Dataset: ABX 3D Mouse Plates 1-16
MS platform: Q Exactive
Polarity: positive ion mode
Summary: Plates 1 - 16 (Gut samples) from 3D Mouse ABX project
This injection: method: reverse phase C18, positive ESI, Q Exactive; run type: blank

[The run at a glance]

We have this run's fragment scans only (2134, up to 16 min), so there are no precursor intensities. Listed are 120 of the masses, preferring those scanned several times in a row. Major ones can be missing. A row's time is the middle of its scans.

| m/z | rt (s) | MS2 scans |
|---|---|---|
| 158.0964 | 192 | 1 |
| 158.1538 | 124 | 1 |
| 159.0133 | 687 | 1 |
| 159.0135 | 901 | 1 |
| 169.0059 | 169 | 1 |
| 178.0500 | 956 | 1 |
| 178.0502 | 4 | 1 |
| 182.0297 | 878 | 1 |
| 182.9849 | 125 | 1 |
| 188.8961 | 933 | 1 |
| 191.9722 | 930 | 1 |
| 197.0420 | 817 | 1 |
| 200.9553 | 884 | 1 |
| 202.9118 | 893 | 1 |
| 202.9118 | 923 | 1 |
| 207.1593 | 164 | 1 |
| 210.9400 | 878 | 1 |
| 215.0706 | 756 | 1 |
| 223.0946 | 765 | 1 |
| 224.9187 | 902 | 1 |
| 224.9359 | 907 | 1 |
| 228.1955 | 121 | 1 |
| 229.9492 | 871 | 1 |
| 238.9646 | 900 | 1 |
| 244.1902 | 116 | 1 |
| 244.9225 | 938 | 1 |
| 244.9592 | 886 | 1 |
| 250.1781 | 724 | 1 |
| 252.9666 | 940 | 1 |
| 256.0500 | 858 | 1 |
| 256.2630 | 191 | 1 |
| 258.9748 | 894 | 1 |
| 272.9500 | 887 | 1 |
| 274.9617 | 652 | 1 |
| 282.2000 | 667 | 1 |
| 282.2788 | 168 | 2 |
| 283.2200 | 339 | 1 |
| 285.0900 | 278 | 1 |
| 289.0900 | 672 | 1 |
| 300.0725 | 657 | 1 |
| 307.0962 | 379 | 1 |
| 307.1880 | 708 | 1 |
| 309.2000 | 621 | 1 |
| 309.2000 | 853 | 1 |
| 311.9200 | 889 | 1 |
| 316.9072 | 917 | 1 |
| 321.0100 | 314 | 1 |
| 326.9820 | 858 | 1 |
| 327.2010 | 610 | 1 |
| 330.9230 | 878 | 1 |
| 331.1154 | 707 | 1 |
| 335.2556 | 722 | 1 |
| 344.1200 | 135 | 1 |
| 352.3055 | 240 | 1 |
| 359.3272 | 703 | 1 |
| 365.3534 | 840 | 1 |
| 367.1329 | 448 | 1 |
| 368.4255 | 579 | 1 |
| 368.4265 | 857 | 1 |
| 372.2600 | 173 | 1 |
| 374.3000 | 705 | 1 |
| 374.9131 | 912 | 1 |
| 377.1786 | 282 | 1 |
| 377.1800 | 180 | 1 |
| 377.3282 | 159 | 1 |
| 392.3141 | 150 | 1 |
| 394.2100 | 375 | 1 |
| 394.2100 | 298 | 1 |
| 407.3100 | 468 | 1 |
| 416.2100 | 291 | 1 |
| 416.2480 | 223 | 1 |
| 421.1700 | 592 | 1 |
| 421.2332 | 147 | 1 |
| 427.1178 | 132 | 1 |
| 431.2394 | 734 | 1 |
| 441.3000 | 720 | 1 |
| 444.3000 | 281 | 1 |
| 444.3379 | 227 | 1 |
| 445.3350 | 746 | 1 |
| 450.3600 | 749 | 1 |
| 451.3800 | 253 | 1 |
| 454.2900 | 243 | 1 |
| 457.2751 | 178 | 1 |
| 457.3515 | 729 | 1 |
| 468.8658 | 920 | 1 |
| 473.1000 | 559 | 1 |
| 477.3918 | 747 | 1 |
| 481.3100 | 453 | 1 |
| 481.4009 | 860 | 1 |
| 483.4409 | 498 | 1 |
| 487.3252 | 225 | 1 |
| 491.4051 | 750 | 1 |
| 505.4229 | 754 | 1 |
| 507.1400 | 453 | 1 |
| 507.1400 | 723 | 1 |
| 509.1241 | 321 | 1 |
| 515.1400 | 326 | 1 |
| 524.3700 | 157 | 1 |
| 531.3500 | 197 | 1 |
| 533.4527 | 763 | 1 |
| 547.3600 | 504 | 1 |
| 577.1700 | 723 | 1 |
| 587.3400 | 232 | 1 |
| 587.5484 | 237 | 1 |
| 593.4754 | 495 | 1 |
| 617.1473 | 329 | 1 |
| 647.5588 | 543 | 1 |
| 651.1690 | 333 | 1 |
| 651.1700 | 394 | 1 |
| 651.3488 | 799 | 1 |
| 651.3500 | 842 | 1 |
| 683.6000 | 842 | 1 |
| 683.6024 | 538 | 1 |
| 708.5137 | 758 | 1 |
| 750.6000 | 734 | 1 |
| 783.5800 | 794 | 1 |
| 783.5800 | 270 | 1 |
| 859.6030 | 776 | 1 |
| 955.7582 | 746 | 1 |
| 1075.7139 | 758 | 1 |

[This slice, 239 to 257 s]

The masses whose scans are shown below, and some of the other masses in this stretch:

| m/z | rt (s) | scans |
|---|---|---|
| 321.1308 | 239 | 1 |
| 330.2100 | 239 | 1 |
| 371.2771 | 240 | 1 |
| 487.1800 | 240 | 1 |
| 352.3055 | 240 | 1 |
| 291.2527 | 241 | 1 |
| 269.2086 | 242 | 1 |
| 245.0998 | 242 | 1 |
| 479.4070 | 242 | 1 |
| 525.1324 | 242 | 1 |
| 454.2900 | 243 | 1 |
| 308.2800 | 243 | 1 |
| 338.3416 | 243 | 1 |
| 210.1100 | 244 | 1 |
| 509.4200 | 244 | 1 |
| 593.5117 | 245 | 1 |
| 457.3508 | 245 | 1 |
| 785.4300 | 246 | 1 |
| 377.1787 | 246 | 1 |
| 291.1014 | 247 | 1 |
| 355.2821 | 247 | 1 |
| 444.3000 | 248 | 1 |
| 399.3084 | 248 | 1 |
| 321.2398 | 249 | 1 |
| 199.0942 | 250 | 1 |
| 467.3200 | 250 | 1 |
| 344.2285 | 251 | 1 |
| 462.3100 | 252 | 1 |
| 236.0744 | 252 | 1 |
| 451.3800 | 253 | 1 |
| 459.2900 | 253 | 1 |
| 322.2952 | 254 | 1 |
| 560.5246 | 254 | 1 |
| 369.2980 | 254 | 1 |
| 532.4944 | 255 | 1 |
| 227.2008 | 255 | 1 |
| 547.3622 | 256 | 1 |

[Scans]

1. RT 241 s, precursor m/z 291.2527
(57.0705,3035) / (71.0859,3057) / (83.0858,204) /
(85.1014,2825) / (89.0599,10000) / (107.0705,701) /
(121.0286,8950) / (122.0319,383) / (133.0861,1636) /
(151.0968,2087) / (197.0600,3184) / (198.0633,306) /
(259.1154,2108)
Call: Tentatively 2-[2-(2-decoxyethoxy)ethoxy]ethanol, CCCCCCCCCCOCCOCCOCCO or a related isomer (C16H34O4, [M+H]+). Estimated probability 0.69. Likely class: Organooxygen compounds.

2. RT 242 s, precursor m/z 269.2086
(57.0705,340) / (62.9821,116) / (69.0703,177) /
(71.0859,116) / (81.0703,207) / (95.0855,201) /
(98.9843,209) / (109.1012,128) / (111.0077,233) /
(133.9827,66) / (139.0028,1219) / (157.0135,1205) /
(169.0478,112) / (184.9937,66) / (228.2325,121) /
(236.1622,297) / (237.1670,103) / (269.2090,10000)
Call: Ion formula probably C14H30NaO3+.

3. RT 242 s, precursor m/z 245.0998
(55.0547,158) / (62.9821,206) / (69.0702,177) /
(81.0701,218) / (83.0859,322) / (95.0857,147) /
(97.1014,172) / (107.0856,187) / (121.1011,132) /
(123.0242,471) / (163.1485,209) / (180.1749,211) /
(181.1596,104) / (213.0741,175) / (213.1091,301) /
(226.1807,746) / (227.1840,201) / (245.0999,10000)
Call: Ion formula probably C9H18NaO6+. The call may need more than this one scan.

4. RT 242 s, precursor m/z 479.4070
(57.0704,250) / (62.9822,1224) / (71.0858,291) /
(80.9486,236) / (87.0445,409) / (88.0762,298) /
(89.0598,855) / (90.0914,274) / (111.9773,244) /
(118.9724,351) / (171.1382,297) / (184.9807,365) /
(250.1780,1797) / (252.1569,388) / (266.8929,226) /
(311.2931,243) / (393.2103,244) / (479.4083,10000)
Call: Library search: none. Formula: undetermined. By mass alone: 90.0914 C4H12NO+, 89.0598 C4H9O2+, 88.0762 C4H10NO+, 87.0445 C4H7O2+, 71.0858 C5H11+.

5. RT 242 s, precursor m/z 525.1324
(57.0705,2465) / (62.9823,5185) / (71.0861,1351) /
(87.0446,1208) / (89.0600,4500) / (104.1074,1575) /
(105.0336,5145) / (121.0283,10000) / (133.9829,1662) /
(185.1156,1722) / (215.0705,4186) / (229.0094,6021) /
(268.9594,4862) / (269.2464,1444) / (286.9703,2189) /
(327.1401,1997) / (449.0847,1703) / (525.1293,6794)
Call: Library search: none. Formula: undetermined. By mass alone: 104.1074 C5H14NO+, 89.0600 C4H9O2+, 87.0446 C4H7O2+, 71.0861 C5H11+, 57.0705 C4H9+.

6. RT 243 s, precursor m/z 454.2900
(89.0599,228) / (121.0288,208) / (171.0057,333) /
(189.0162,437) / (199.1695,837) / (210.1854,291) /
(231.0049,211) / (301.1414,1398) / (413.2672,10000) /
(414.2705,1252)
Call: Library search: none. Tentative formulas, best first: C21H45NO7P+, score 0.11.

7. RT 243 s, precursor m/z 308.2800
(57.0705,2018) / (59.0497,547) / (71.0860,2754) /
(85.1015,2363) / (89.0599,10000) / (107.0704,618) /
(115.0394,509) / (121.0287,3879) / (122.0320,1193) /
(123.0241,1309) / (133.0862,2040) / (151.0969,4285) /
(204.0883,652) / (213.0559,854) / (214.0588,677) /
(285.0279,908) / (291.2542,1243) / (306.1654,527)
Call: Comes out with scan 1, and the two masses fit one molecule, C16H34O4, as [M+H]+ there and [M+NH4]+ here. Tentatively 2-[2-(2-decoxyethoxy)ethoxy]ethanol, CCCCCCCCCCOCCOCCOCCO or a related isomer (C16H34O4, [M+NH4]+). Estimated probability 0.50.
Structure candidates for C16H34O4 [M+NH4]+, most likely first:
2-[2-(2-decoxyethoxy)ethoxy]ethanol, CCCCCCCCCCOCCOCCOCCO, p=0.19
2-[2-[2-(3-methylnonoxy)ethoxy]ethoxy]ethanol, CCCCCCC(C)CCOCCOCCOCCO, p=0.03
not listed, p=0.78

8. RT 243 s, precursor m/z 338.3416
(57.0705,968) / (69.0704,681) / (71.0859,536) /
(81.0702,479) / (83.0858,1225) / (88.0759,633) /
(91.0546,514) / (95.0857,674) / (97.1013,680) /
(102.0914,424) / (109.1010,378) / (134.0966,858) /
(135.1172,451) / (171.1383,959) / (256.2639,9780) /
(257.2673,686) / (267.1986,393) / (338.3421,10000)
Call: Ion C22H44NO+, likely [M+H]+ of C22H43NO; structure open. Estimated probability 0.90.
Structure candidates for C22H43NO [M+H]+, most likely first:
N-cyclohexylhexadecanamide, CCCCCCCCCCCCCCCC(=O)NC1CCCCC1, p=0.07
not listed, p=0.93

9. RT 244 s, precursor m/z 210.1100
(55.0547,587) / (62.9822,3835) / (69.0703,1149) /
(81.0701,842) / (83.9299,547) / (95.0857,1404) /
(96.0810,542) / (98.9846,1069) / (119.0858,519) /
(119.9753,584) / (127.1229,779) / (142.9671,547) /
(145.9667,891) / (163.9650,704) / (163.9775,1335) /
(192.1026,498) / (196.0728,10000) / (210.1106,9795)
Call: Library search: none. Formula: undetermined. By mass alone: 96.0810 C6H10N+, 95.0857 C7H11+, 81.0701 C6H9+, 69.0703 C5H9+, 55.0547 C4H7+.

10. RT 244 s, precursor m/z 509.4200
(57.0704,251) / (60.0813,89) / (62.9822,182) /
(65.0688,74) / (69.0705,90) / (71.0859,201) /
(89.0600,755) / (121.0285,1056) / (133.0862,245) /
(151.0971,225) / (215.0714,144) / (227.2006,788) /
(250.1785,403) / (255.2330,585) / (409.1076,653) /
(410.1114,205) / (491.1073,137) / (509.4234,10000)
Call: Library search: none. Formula: undetermined. By mass alone: 89.0600 C4H9O2+, 71.0859 C5H11+, 69.0705 C5H9+, 60.0813 C3H10N+, 57.0704 C4H9+.

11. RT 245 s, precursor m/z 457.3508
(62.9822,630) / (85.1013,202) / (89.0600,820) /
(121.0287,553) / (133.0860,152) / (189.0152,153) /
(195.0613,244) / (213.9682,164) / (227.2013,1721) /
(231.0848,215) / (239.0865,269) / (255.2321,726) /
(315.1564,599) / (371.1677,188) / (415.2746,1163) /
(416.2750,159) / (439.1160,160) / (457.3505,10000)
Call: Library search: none. Formula: undetermined. By mass alone: 89.0600 C4H9O2+, 85.1013 C6H13+.

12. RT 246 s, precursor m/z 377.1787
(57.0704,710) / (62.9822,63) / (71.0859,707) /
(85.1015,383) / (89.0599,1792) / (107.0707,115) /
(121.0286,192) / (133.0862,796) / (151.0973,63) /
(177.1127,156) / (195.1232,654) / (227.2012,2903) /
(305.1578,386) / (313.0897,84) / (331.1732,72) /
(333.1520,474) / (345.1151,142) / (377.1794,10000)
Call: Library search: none. Tentative formulas, best first: C15H30NaO9+, score 0.24. By mass alone: 89.0599 C4H9O2+, 85.1015 C6H13+, 71.0859 C5H11+, 57.0704 C4H9+.

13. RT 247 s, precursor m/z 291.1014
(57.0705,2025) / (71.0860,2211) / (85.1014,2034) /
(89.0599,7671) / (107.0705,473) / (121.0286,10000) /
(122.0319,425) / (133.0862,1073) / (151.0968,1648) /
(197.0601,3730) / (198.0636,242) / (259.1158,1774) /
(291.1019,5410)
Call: Ion C19H15O3+, likely [M+H]+ of C19H14O3; structure open.

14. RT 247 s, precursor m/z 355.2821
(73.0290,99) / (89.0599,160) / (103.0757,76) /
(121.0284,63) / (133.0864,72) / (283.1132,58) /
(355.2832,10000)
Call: Likely 2-[2-(2-tridecoxyethoxy)ethoxy]ethanol, CCCCCCCCCCCCCOCCOCCOCCO or a close isomer (C19H40O4, [M+Na]+). Estimated probability 0.70.

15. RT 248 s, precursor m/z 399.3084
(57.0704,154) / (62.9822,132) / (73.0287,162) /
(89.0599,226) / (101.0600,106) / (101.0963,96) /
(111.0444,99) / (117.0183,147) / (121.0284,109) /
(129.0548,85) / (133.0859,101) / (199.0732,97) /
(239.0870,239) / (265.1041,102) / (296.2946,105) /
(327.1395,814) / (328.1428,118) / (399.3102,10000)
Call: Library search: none. Formula: undetermined. By mass alone: 89.0599 C4H9O2+, 73.0287 C3H5O2+, 57.0704 C4H9+.

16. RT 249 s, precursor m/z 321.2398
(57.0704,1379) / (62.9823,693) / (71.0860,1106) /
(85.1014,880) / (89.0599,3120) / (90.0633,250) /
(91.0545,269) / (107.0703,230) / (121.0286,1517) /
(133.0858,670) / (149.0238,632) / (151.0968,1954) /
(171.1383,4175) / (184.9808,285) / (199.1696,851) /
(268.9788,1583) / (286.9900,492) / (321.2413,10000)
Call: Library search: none. Formula: undetermined. By mass alone: 91.0545 C7H7+, 89.0599 C4H9O2+, 85.1014 C6H13+, 71.0860 C5H11+, 57.0704 C4H9+.

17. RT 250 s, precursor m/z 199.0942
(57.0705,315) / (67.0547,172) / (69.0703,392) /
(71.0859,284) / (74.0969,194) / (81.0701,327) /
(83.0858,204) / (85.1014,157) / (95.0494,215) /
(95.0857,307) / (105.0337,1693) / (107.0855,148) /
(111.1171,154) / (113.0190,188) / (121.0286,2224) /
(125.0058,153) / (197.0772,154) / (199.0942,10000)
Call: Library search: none. Formula: undetermined. By mass alone: 85.1014 C6H13+, 83.0858 C6H11+, 71.0859 C5H11+, 69.0703 C5H9+, 57.0705 C4H9+.

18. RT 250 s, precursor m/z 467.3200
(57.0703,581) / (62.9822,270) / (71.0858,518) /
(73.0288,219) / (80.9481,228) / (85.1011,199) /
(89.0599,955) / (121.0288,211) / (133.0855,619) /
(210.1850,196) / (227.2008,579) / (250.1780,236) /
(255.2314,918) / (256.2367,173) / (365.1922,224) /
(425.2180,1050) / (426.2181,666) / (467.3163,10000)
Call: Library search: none. Formula: undetermined. By mass alone: 89.0599 C4H9O2+, 85.1011 C6H13+, 73.0288 C3H5O2+, 71.0858 C5H11+, 57.0703 C4H9+.

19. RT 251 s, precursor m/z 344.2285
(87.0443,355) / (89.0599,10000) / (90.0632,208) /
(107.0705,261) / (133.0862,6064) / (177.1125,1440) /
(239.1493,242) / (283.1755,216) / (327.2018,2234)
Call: Best structure, with high confidence: heptaethylene glycol, OCCOCCOCCOCCOCCOCCOCCO (C14H30O8, [M+NH4]+). Estimated probability 0.96. Likely class: Organooxygen compounds.
Structure candidates for C14H30O8 [M+NH4]+, most likely first:
heptaethylene glycol, OCCOCCOCCOCCOCCOCCOCCO, p=0.96
not listed, p=0.04

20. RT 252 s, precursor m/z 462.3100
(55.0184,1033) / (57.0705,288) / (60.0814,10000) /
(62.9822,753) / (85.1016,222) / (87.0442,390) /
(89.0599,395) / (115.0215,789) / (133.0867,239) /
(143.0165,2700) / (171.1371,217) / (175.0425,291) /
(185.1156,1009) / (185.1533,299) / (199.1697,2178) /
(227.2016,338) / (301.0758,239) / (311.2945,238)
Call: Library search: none. Formula: undetermined. By mass alone: 60.0814 C3H10N+, 55.0184 C3H3O+.

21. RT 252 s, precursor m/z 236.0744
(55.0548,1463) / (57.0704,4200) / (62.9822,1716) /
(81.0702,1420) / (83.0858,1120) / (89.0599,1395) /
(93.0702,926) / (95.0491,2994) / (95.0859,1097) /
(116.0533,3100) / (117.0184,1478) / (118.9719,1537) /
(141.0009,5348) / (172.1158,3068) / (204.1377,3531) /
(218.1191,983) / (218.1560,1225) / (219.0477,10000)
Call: Fragment formulas: 219.0477 C12H11O2S+, 141.0009 C6H5O2S+, 57.0704 C4H9+. Ion formula probably C12H14NO2S+. Estimated probability 0.87.

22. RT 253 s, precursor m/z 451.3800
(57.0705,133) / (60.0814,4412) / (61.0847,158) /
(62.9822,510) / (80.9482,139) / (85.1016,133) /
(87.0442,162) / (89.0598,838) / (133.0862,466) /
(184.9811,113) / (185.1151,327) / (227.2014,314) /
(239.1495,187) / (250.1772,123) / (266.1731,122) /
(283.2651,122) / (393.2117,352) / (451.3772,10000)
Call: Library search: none. Formula: undetermined. By mass alone: 89.0598 C4H9O2+, 60.0814 C3H10N+.

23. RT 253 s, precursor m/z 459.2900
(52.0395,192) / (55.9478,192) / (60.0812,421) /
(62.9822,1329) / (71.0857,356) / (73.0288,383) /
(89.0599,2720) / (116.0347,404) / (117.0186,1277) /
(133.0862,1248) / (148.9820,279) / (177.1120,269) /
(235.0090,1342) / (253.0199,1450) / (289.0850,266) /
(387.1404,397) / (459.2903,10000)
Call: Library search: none. Formula: undetermined. By mass alone: 116.0347 C4H6NO3+, 89.0599 C4H9O2+, 73.0288 C3H5O2+, 71.0857 C5H11+, 60.0812 C3H10N+.

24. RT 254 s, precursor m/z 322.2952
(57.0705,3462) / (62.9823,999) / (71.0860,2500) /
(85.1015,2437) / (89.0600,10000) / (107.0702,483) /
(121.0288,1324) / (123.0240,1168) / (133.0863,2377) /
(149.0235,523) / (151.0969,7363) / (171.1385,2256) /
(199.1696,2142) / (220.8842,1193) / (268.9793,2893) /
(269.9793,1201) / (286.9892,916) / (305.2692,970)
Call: Tentatively 2-[2-(2-undecoxyethoxy)ethoxy]ethanol, CCCCCCCCCCCOCCOCCOCCO or a related isomer (C17H36O4, [M+NH4]+). Estimated probability 0.52.
Structure candidates for C17H36O4 [M+NH4]+, most likely first:
2-[2-(2-undecoxyethoxy)ethoxy]ethanol, CCCCCCCCCCCOCCOCCOCCO, p=0.40
not listed, p=0.60

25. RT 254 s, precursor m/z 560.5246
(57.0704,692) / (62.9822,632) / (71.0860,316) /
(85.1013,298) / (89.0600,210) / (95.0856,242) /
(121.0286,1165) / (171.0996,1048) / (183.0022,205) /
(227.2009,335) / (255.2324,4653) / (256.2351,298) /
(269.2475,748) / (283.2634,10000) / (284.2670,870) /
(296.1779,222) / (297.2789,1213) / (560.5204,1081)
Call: Ion formula probably C33H70NO5+. Estimated probability 0.51.

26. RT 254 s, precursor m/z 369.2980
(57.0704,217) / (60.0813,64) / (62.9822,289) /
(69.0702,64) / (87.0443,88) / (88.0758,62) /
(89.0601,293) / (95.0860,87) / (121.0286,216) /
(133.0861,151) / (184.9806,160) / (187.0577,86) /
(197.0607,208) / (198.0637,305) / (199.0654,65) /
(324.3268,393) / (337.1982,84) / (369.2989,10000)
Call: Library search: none. Formula: undetermined. By mass alone: 95.0860 C7H11+, 89.0601 C4H9O2+, 87.0443 C4H7O2+, 69.0702 C5H9+, 57.0704 C4H9+.

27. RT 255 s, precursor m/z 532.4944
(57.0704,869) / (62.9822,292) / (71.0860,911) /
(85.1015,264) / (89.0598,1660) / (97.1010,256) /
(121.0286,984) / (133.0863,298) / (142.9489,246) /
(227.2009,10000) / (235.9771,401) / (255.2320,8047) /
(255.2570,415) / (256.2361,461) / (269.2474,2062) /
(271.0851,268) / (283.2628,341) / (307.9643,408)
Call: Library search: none. Tentative formulas, best first: C31H66NO5+, score 0.68. Top candidate: [M+NH4]+ of C31H62O5. By mass alone: 89.0598 C4H9O2+, 71.0860 C5H11+, 57.0704 C4H9+.

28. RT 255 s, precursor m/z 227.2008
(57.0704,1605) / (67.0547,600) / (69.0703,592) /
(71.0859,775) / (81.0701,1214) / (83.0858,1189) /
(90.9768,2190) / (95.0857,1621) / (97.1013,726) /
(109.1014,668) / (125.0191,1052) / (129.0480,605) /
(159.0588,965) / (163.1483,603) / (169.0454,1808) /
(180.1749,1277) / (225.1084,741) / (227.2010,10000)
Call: Assigned product ions: 95.0857 C7H11+, 83.0858 C6H11+, 81.0701 C6H9+, 57.0704 C4H9+. Ion formula C14H27O2+; adduct and structure open. Estimated probability 0.99.

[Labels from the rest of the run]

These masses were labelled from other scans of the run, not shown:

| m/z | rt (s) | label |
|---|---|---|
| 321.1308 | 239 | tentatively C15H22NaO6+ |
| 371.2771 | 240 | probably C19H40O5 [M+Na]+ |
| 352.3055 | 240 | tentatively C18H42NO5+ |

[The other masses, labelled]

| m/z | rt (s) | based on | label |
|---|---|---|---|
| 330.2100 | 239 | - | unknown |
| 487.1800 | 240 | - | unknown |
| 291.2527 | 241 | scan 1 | tentatively 2-[2-(2-decoxyethoxy)ethoxy]ethanol or an isomer, C16H34O4 [M+H]+, usually a lab contaminant |
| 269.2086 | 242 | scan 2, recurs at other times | tentatively C14H30NaO3+ (perhaps background, or a peak's tail) |
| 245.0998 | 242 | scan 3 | tentatively C9H18NaO6+ |
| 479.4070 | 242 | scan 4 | unknown |
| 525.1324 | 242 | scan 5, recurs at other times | unknown (perhaps background, or a peak's tail) |
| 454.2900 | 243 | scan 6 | unknown |
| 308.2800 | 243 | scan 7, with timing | probably [M+NH4]+ of the molecule that gives 291.2527 (tentatively 2-[2-(2-decoxyethoxy)ethoxy]ethanol or an isomer), usually a lab contaminant |
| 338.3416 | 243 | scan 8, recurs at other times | probably C22H43NO [M+H]+ (perhaps background, or a peak's tail) |
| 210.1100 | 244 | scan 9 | unknown |
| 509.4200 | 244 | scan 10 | unknown |
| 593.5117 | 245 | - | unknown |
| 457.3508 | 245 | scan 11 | unknown |
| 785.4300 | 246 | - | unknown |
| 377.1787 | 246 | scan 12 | unknown |
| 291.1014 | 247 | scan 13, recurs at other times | probably C19H14O3 [M+H]+ (perhaps background, or a peak's tail) |
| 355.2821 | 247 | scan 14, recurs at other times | likely 2-[2-(2-tridecoxyethoxy)ethoxy]ethanol or an isomer, C19H40O4 [M+Na]+, usually a lab contaminant (perhaps background, or a peak's tail) |
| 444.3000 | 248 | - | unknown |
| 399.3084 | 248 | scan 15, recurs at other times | unknown (perhaps background, or a peak's tail) |
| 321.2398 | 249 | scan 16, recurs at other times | unknown (perhaps background, or a peak's tail) |
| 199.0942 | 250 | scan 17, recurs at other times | unknown (perhaps background, or a peak's tail) |
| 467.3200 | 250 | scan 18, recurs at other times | unknown (perhaps background, or a peak's tail) |
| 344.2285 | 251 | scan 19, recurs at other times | heptaethylene glycol, C14H30O8 [M+NH4]+, usually a lab contaminant (perhaps background, or a peak's tail) |
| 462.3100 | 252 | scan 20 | unknown |
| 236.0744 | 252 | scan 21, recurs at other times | tentatively C12H14NO2S+ (perhaps background, or a peak's tail) |
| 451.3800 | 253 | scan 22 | unknown |
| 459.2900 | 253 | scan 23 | unknown |
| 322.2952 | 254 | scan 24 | tentatively 2-[2-(2-undecoxyethoxy)ethoxy]ethanol or an isomer, C17H36O4 [M+NH4]+, usually a lab contaminant |
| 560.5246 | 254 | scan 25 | tentatively C33H70NO5+ |
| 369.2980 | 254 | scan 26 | unknown |
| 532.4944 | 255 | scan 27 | unknown |
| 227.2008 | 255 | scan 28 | C14H27O2+ |
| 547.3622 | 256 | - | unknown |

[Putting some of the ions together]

- At 241 s, 2 masses probably come from one molecule, tentatively 2-[2-(2-decoxyethoxy)ethoxy]ethanol or an isomer (C16H34O4), usually a lab contaminant: 291.2527 [M+H]+ and 308.2800 [M+NH4]+.